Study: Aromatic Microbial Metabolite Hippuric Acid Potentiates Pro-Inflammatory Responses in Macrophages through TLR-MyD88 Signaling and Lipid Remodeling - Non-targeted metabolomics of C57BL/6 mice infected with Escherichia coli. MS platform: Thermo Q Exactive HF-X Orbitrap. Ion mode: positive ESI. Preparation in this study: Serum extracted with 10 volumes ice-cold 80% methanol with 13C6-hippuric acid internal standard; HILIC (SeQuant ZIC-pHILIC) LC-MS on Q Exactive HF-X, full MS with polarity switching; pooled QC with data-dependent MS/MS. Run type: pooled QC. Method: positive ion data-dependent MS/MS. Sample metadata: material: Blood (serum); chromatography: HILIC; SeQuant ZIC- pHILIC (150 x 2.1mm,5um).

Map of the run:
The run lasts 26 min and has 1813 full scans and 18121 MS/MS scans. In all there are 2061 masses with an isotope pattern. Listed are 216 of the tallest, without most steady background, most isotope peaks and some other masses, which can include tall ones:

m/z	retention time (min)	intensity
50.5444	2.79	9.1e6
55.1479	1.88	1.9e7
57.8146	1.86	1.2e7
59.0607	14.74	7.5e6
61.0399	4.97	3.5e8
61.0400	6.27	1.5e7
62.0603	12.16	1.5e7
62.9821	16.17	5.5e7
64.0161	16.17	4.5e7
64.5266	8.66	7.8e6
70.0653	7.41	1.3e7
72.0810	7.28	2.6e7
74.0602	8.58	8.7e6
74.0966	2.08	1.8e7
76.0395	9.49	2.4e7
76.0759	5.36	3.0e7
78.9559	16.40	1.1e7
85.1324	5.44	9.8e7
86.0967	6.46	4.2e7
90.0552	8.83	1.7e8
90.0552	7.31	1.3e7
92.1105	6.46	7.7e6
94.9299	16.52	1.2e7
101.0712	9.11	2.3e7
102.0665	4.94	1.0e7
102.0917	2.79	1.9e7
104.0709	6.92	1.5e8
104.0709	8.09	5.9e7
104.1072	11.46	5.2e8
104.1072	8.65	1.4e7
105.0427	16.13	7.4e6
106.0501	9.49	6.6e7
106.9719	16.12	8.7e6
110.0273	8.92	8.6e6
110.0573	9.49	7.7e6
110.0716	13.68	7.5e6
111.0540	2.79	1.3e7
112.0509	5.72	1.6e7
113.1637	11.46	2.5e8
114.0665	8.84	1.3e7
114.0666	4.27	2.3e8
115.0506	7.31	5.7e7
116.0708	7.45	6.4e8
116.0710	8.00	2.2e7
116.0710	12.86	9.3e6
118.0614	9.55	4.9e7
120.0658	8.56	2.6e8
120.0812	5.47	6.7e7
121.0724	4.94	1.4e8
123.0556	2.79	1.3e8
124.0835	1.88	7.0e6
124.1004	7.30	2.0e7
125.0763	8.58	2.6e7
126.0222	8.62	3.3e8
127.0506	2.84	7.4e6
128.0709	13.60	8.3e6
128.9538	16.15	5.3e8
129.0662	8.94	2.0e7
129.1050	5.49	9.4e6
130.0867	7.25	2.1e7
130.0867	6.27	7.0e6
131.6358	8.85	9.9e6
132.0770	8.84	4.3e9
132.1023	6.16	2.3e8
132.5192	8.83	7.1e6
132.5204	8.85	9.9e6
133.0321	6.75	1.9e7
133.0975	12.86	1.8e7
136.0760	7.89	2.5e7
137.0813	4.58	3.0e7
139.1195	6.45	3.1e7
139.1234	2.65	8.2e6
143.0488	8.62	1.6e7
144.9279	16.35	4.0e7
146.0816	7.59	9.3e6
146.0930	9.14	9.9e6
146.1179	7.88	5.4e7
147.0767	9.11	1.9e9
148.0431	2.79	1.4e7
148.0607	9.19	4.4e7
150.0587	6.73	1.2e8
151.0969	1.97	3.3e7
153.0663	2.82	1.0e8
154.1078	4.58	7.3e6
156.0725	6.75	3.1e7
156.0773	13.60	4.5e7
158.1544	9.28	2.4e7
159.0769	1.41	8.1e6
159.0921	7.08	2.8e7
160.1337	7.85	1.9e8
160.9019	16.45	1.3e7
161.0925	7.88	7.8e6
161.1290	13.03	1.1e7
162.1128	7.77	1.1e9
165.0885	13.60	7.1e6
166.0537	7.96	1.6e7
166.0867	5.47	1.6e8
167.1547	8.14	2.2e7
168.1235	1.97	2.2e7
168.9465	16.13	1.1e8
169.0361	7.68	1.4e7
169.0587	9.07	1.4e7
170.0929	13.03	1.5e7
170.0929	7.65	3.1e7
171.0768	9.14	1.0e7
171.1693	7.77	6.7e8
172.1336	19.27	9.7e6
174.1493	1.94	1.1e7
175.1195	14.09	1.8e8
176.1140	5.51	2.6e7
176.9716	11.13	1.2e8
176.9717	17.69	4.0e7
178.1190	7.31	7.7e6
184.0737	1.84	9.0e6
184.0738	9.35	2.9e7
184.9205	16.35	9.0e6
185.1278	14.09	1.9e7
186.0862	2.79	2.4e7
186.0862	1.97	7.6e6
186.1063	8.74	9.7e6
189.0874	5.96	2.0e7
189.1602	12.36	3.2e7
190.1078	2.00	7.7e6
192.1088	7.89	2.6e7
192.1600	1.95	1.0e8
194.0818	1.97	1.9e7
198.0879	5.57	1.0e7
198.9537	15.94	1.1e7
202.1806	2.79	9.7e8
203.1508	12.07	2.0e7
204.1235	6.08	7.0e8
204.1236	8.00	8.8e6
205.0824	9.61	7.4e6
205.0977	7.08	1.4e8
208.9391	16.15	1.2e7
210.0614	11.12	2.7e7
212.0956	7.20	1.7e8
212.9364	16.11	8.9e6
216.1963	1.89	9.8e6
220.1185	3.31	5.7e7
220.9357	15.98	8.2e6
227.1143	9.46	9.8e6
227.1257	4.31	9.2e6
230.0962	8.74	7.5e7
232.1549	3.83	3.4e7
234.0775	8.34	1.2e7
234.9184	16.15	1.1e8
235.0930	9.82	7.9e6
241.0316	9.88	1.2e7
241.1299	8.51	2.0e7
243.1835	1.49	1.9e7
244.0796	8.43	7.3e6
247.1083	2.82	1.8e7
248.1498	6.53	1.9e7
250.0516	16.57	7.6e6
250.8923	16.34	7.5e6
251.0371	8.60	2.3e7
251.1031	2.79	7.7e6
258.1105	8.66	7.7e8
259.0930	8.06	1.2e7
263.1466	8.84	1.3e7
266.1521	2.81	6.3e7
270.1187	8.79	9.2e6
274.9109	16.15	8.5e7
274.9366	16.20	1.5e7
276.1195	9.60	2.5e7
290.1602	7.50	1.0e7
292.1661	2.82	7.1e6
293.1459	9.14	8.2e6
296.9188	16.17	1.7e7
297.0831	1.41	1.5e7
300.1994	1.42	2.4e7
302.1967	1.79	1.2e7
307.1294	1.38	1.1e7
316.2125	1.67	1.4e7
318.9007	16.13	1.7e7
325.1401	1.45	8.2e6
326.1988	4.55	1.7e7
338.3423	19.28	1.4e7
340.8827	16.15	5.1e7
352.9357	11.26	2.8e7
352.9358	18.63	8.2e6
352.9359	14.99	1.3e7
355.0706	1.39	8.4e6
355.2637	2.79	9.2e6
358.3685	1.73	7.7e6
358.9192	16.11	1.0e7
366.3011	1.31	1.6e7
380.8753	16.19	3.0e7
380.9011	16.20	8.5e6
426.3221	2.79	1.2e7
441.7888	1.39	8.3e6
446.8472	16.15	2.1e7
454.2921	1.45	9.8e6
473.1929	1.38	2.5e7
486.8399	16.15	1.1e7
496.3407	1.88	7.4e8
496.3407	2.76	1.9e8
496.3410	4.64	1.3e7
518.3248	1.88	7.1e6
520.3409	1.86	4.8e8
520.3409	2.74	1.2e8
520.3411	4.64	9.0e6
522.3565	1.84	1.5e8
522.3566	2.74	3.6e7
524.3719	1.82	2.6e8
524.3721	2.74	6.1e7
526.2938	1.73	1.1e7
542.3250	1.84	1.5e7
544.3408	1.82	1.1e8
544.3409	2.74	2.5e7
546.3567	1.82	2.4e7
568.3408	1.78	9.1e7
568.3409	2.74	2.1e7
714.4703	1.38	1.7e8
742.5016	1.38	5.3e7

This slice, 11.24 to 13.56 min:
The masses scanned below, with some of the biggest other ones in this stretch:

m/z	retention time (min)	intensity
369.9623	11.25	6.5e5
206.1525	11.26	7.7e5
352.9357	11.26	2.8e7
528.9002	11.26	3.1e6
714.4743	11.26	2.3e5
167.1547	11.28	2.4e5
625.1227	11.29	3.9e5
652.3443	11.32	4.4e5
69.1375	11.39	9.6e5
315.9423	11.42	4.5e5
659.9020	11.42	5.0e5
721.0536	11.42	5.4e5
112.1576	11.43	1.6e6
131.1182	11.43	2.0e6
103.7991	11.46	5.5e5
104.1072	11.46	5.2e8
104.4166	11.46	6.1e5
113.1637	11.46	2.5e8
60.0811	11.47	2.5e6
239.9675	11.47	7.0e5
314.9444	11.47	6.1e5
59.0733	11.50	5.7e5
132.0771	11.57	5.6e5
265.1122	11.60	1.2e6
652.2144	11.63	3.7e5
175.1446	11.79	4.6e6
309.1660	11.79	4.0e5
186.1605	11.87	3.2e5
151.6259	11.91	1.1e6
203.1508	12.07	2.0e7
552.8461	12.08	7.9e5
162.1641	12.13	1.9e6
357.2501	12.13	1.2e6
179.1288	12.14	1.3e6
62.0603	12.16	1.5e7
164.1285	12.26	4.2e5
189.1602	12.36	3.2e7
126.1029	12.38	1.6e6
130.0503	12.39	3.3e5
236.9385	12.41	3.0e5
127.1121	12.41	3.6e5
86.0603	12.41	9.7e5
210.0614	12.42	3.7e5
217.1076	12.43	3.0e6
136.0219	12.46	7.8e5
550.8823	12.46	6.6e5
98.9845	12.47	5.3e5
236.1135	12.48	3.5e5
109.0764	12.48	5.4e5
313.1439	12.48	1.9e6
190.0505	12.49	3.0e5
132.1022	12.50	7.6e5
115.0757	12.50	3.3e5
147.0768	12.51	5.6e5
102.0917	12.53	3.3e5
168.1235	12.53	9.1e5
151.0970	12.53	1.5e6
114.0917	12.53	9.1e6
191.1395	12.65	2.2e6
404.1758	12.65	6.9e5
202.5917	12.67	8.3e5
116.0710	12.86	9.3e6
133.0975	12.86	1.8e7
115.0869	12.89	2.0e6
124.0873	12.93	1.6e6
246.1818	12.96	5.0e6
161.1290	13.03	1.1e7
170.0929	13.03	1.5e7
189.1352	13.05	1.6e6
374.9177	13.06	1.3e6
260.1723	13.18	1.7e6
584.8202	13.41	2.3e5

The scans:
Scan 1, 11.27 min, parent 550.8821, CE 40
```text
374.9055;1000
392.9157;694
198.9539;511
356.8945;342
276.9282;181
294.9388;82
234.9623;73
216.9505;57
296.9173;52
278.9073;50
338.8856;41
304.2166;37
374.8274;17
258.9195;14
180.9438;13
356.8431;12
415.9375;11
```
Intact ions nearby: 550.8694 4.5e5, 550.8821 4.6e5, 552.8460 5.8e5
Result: Reads as inorganic or metal-containing ion.

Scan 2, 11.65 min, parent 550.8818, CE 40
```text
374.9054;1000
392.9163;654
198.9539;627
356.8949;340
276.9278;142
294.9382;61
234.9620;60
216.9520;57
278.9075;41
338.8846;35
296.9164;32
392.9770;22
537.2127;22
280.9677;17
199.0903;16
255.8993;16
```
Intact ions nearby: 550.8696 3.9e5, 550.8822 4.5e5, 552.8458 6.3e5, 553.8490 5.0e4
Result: Reads as inorganic or metal-containing ion.

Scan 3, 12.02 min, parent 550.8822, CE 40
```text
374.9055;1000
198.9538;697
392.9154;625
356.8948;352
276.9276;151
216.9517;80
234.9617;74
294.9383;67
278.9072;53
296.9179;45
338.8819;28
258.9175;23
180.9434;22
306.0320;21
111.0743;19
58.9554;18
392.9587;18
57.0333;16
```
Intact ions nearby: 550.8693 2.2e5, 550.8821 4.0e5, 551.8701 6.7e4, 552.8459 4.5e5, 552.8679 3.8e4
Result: Reads as inorganic or metal-containing ion.

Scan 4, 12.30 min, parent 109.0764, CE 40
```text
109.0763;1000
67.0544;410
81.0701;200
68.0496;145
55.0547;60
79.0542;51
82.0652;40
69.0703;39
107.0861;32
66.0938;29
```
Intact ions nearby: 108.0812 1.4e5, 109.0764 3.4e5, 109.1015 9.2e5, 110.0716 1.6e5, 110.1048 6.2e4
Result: Ion formula C6H9N2+; adduct and structure open. Likely class: Diazines. May be an in-source fragment.
Assigned peaks: 109.0763 C6H9N2+ precursor | 82.0652 C5H8N+ (loss of HCN) | 69.0703 C5H9+ (loss of CN2) | 68.0496 C4H6N+ (loss of C2H3N) | 67.0544 C5H7+ (loss of CH2N2) | 55.0547 C4H7+ (loss of C2H2N2)

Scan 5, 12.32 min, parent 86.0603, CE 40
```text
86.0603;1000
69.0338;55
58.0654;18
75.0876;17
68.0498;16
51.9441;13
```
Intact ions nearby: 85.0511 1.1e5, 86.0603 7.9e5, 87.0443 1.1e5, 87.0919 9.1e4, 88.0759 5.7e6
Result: C4H8NO+; most likely C4H7NO as [M+H]+. No structure assigned.
Assigned peaks: 86.0603 C4H8NO+ precursor | 69.0338 C4H5O+ (loss of NH3) | 68.0498 C4H6N+ (loss of H2O) | 58.0654 C3H8N+ (loss of CO)
Ranked candidates: Methacrylamide, C=C(C)C(N)=O as [M+H]+, p=0.11 | gamma-Aminobutyric acid, NCCCC(=O)O as [M+H-H2O]+, p=0.04 | none of these, p=0.85

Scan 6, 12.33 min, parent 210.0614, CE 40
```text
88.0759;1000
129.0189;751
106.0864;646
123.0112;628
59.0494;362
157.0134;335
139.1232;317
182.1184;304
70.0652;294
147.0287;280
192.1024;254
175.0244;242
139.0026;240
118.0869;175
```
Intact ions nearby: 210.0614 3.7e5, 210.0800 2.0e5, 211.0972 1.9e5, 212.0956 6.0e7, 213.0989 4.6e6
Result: Ion formula C6H12NO7+; adduct and structure open. Likely class: Carboxylic acids and derivatives.
Assigned peaks: 175.0244 C6H7O6+ (loss of H2O + NH3) | 157.0134 C6H5O5+ (loss of 2 H2O + NH3) | 147.0287 C5H7O5+ (loss of CH5NO2) | 129.0189 C5H5O4+ | 59.0494 C3H7O+

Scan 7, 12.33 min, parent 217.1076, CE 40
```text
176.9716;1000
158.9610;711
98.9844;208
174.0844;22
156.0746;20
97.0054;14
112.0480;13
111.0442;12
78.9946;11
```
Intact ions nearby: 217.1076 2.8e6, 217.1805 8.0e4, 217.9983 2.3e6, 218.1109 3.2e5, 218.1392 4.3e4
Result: Reads as inorganic or metal-containing ion. A better scan would help confirm this.

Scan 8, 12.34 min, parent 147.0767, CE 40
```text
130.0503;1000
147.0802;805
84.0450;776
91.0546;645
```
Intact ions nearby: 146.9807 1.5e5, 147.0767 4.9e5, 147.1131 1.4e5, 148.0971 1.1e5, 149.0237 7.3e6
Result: Ion formula C5H11N2O3+; adduct and structure open.
Assigned peaks: 130.0503 C5H8NO3+ (loss of NH3) | 84.0450 C4H6NO+ (loss of CH5NO2)
Ranked candidates for C5H10N2O3 [M+H]+: Glutamine, NC(=O)CCC(N)C(=O)O, p=0.07 | 2,3-diamino-4-oxopentanoic acid, CC(=O)C(N)C(N)C(=O)O, p=0.06 | none of these, p=0.87

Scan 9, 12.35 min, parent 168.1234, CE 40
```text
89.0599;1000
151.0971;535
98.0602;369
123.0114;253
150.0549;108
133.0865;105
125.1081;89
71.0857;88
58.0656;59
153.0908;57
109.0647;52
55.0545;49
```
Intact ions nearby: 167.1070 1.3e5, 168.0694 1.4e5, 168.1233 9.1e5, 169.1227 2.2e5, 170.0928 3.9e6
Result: Ion formula C6H18NO4+; adduct and structure open. Likely class: Organooxygen compounds.
Assigned peaks: 151.0971 C6H15O4+ (loss of NH3) | 133.0865 C6H13O3+ (loss of H2O + NH3) | 89.0599 C4H9O2+ | 71.0857 C5H11+ | 55.0545 C4H7+

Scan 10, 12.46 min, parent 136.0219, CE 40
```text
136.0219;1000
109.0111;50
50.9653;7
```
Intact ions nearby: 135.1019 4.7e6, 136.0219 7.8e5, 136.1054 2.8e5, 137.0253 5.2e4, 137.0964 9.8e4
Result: Ion formula C7H6NS+; adduct and structure open. A better scan would help confirm this.
Assigned peaks: 136.0219 C7H6NS+ precursor | 109.0111 C6H5S+ (loss of HCN)

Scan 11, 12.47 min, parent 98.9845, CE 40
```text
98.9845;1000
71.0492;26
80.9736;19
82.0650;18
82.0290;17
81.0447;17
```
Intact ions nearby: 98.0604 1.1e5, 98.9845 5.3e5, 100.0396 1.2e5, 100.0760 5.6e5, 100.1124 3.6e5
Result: Tentative composition H4O4P+. May be an in-source fragment.

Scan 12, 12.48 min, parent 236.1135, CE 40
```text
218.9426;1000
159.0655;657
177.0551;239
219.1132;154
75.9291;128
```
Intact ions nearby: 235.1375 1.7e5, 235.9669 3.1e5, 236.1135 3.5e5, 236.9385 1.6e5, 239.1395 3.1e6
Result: Tentative composition C9H18NO6+. Some main peaks are unassigned, so the spectrum may be mixed. The spectrum may be mixed.

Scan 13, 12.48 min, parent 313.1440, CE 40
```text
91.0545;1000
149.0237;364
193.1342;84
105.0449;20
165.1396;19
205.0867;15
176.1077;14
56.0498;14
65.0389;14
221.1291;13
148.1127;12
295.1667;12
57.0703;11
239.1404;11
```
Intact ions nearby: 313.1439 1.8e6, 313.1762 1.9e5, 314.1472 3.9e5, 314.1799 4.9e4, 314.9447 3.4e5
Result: Likely Benzyl butyl phthalate, CCCCOC(=O)c1ccccc1C(=O)OCc1ccccc1 or a close isomer (C19H20O4, [M+H]+). Likely class: Benzene and substituted derivatives.
Assigned peaks: 149.0237 C8H5O3+ | 91.0545 C7H7+

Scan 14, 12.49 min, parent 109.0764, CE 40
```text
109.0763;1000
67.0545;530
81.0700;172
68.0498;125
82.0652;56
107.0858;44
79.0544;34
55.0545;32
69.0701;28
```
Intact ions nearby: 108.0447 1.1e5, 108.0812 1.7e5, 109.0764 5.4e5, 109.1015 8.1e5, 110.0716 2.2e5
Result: Ion formula C6H9N2+; adduct and structure open. Likely class: Diazines.
Assigned peaks: 109.0763 C6H9N2+ precursor | 82.0652 C5H8N+ (loss of HCN) | 69.0701 C5H9+ (loss of CN2) | 68.0498 C4H6N+ (loss of C2H3N) | 67.0545 C5H7+ (loss of CH2N2) | 55.0545 C4H7+ (loss of C2H2N2)

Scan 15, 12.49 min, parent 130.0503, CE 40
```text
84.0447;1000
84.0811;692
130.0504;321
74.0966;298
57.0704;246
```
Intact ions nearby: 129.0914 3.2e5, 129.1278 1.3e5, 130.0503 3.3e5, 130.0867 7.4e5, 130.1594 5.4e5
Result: C5H8NO3+; most likely C5H7NO3 as [M+H]+. No structure assigned. The spectrum may be mixed.

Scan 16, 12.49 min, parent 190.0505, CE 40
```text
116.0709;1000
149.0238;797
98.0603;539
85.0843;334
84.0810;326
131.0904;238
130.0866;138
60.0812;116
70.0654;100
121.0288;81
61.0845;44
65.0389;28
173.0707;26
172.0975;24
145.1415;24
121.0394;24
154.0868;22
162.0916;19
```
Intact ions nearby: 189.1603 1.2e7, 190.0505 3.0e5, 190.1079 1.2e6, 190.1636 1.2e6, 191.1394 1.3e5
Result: Tentative composition C10H8NO3+. A better scan would help confirm this. Some main peaks are unassigned, so the spectrum may be mixed. The spectrum may be mixed.

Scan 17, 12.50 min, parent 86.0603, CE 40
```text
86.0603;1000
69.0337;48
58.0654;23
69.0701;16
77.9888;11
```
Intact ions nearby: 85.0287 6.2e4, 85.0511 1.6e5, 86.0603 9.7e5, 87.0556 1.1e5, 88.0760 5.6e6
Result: C4H8NO+; most likely C4H7NO as [M+H]+. No structure assigned.
Assigned peaks: 86.0603 C4H8NO+ precursor | 69.0337 C4H5O+ (loss of NH3) | 58.0654 C3H8N+ (loss of CO)
Ranked candidates: 2-Pyrrolidinone, OC1=NCCC1 as [M+H]+, p=0.20 | gamma-Aminobutyric acid, NCCCC(=O)O as [M+H-H2O]+, p=0.03 | none of these, p=0.77

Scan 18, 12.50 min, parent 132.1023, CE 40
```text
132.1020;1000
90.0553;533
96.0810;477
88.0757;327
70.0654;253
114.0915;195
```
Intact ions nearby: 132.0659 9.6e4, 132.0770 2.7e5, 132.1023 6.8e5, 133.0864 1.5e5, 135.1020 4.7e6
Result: C6H14NO2+; most likely C6H13NO2 as [M+H]+. No structure assigned.
Assigned peaks: 132.1020 C6H14NO2+ precursor | 114.0915 C6H12NO+ (loss of H2O) | 96.0810 C6H10N+ (loss of 2 H2O) | 90.0553 C3H8NO2+ (loss of C3H6) | 88.0757 C4H10NO+ (loss of C2H4O) | 70.0654 C4H8N+ (loss of C2H6O2)
Ranked candidates for C6H13NO2 [M+H]+: 2-amino-5-hydroxyhexan-3-one, CC(O)CC(=O)C(C)N, p=0.14 | 4-(2-Hydroxyethyl)morpholine, OCCN1CCOCC1, p=0.05 | 4-hydroxy-3-(methylamino)pentan-2-one, CNC(C(C)=O)C(C)O, p=0.04 | none of these, p=0.77

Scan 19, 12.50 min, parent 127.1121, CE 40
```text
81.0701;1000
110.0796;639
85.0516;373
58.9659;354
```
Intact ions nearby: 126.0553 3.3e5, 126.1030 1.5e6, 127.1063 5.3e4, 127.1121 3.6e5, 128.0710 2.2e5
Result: Ion formula C8H15O+; adduct and structure open. The spectrum may be mixed.

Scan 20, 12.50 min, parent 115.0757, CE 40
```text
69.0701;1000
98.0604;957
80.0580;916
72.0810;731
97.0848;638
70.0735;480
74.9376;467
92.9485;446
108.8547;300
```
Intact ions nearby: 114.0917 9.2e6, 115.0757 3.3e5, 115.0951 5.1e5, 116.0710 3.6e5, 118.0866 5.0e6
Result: C6H11O2+; most likely C6H10O2 as [M+H]+. No structure assigned. The spectrum may be mixed.

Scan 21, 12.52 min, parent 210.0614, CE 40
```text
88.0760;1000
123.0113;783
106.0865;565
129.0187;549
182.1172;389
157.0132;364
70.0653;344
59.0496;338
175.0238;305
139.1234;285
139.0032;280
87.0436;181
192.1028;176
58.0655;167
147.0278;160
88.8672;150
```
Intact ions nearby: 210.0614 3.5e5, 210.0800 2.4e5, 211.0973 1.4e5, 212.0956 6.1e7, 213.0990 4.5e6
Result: Ion formula C6H12NO7+; adduct and structure open. Likely class: Carboxylic acids and derivatives.
Assigned peaks: 175.0238 C6H7O6+ (loss of H2O + NH3) | 157.0132 C6H5O5+ (loss of 2 H2O + NH3) | 129.0187 C5H5O4+ | 87.0436 C4H7O2+ | 59.0496 C3H7O+

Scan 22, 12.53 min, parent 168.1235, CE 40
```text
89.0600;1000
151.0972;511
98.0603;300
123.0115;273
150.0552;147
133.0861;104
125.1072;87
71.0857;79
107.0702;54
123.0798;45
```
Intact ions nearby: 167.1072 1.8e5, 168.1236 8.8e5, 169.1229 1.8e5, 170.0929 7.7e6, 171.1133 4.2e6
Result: Ion formula C6H18NO4+; adduct and structure open. Likely class: Organooxygen compounds.
Assigned peaks: 151.0972 C6H15O4+ (loss of NH3) | 133.0861 C6H13O3+ (loss of H2O + NH3) | 107.0702 C4H11O3+ (loss of C2H7NO) | 89.0600 C4H9O2+ | 71.0857 C5H11+

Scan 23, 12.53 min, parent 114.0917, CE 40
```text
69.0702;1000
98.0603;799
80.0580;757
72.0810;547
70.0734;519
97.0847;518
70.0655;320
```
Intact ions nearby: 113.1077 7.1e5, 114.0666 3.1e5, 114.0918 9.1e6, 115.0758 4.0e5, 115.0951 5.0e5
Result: C6H12NO+; most likely C6H11NO as [M+H]+. No structure assigned.
Assigned peaks: 98.0603 C5H8NO+ (loss of CH4) | 72.0810 C4H10N+ (loss of C2H2O) | 70.0655 C4H8N+ (loss of C2H4O) | 69.0702 C5H9+ (loss of CH3NO)
Ranked candidates: Caprolactam, OC1=NCCCCC1 as [M+H]+, p=0.19 | beta-Homovaline, CC(C)C(N)CC(=O)O as [M+H-H2O]+, p=0.07 | none of these, p=0.74

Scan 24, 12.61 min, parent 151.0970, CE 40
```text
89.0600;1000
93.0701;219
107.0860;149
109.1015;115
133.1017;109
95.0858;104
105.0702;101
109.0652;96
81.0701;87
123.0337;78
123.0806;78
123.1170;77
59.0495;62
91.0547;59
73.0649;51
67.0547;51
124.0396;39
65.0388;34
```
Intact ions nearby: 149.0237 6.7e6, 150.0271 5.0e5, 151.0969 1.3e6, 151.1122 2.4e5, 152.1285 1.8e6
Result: C6H15O4+; most likely C6H14O4 as [M+H]+. No structure assigned. Likely class: Organooxygen compounds.
Assigned peaks: 89.0600 C4H9O2+ (loss of C2H6O2) | 73.0649 C4H9O+ (loss of C2H6O3) | 67.0547 C5H7+ | 59.0495 C3H7O+ (loss of C3H8O3)
Ranked candidates for C6H14O4 [M+H]+: Triethylene glycol, OCCOCCOCCO, p=0.52 | none of these, p=0.48

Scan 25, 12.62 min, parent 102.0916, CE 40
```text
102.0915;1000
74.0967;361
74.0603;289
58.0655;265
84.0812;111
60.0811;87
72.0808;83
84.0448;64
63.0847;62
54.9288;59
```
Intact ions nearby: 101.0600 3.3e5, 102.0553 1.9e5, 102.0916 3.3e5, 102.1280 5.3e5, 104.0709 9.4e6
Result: Ion formula C5H12NO+; adduct and structure open.
Assigned peaks: 102.0915 C5H12NO+ precursor | 84.0812 C5H10N+ (loss of H2O) | 74.0967 C4H12N+ (loss of CO) | 74.0603 C3H8NO+ (loss of C2H4) | 72.0808 C4H10N+ (loss of CH2O) | 60.0811 C3H10N+ (loss of C2H2O) | 58.0655 C3H8N+ (loss of C2H4O)

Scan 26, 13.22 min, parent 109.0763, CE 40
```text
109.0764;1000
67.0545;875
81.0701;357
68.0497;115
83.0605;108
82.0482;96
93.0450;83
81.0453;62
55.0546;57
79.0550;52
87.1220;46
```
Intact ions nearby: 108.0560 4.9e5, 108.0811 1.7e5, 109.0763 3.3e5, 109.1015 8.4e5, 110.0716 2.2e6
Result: Ion formula C6H9N2+; adduct and structure open. Likely class: Diazines. May be an in-source fragment.
Assigned peaks: 109.0764 C6H9N2+ precursor | 93.0450 C5H5N2+ (loss of CH4) | 83.0605 C4H7N2+ (loss of C2H2) | 81.0453 C4H5N2+ (loss of C2H4) | 68.0497 C4H6N+ (loss of C2H3N) | 67.0545 C5H7+ (loss of CH2N2) | 55.0546 C4H7+ (loss of C2H2N2)

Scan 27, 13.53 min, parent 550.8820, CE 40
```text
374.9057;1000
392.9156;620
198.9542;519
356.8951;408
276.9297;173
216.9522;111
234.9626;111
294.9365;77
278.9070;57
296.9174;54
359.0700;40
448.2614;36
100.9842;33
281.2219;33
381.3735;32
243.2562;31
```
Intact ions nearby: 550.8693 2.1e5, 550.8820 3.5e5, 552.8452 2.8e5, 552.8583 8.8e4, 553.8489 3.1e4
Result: Reads as inorganic or metal-containing ion.

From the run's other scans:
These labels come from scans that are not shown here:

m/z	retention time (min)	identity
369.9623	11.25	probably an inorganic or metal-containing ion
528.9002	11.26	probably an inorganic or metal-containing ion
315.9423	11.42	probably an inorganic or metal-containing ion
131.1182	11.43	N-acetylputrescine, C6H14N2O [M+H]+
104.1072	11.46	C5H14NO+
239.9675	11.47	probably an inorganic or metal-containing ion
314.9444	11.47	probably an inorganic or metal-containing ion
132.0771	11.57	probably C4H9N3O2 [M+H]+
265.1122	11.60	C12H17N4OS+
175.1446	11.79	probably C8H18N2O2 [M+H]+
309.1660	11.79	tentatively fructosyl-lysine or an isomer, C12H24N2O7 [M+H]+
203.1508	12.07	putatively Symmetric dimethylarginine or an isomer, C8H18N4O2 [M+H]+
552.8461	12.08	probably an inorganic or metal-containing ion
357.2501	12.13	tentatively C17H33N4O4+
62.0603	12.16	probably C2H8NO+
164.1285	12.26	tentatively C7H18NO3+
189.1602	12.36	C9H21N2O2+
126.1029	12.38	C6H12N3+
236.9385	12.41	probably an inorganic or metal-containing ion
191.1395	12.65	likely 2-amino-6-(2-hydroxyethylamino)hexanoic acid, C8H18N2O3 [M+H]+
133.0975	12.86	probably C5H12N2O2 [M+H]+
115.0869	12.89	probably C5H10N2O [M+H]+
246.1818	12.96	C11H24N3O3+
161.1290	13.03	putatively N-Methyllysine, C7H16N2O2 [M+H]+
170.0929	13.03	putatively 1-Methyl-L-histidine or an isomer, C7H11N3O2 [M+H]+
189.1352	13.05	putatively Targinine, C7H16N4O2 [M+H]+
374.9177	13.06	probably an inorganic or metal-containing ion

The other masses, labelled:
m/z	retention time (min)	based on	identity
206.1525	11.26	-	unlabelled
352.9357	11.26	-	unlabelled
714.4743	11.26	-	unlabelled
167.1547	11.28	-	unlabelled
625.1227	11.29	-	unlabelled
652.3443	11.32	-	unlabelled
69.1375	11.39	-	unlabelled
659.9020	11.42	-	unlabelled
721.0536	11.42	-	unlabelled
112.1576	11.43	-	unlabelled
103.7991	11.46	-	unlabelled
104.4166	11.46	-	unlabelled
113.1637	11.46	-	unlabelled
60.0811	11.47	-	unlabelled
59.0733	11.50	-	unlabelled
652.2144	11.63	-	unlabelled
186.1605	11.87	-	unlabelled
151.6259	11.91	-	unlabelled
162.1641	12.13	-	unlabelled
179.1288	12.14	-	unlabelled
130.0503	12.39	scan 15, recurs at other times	probably C5H7NO3 [M+H]+ (the spectrum may be mixed) (perhaps background, or a peak's tail)
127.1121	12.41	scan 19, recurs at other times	probably C8H15O+ (the spectrum may be mixed) (perhaps background, or a peak's tail)
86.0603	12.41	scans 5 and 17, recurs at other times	probably C4H7NO [M+H]+ (perhaps background, or a peak's tail)
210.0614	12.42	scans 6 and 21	C6H12NO7+
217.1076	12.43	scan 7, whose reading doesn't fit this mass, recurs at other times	unlabelled (perhaps background, or a peak's tail)
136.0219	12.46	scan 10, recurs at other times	probably C7H6NS+ (perhaps background, or a peak's tail)
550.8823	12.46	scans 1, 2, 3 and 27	probably an inorganic or metal-containing ion
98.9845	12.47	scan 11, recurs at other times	tentatively H4O4P+ (perhaps background, or a peak's tail)
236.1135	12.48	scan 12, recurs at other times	tentatively C9H18NO6+ (the spectrum may be mixed) (perhaps background, or a peak's tail)
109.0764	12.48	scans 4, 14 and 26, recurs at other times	C6H9N2+ (perhaps background, or a peak's tail)
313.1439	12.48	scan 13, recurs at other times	likely Benzyl butyl phthalate or an isomer, C19H20O4 [M+H]+, usually a lab contaminant (perhaps background, or a peak's tail)
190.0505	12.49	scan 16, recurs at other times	tentatively C10H8NO3+ (the spectrum may be mixed) (perhaps background, or a peak's tail)
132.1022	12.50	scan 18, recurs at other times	probably C6H13NO2 [M+H]+ (perhaps background, or a peak's tail)
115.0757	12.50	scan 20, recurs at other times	probably C6H10O2 [M+H]+ (the spectrum may be mixed) (perhaps background, or a peak's tail)
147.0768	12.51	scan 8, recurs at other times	C5H11N2O3+ (perhaps background, or a peak's tail)
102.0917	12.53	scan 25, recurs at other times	C5H12NO+ (perhaps background, or a peak's tail)
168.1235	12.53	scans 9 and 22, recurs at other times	C6H18NO4+ (perhaps background, or a peak's tail)
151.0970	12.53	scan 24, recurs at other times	probably C6H14O4 [M+H]+ (perhaps background, or a peak's tail)
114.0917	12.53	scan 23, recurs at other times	probably C6H11NO [M+H]+ (perhaps background, or a peak's tail)
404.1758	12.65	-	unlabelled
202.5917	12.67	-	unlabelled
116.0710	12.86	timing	probably [M+H-NH3]+ of the molecule that gives 133.0975 (C5H12N2O2)
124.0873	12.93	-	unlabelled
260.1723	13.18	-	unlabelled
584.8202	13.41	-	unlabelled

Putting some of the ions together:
- At 12.86 min, 2 masses probably come from one molecule, C5H12N2O2: 133.0975 [M+H]+ and 116.0710 [M+H-NH3]+.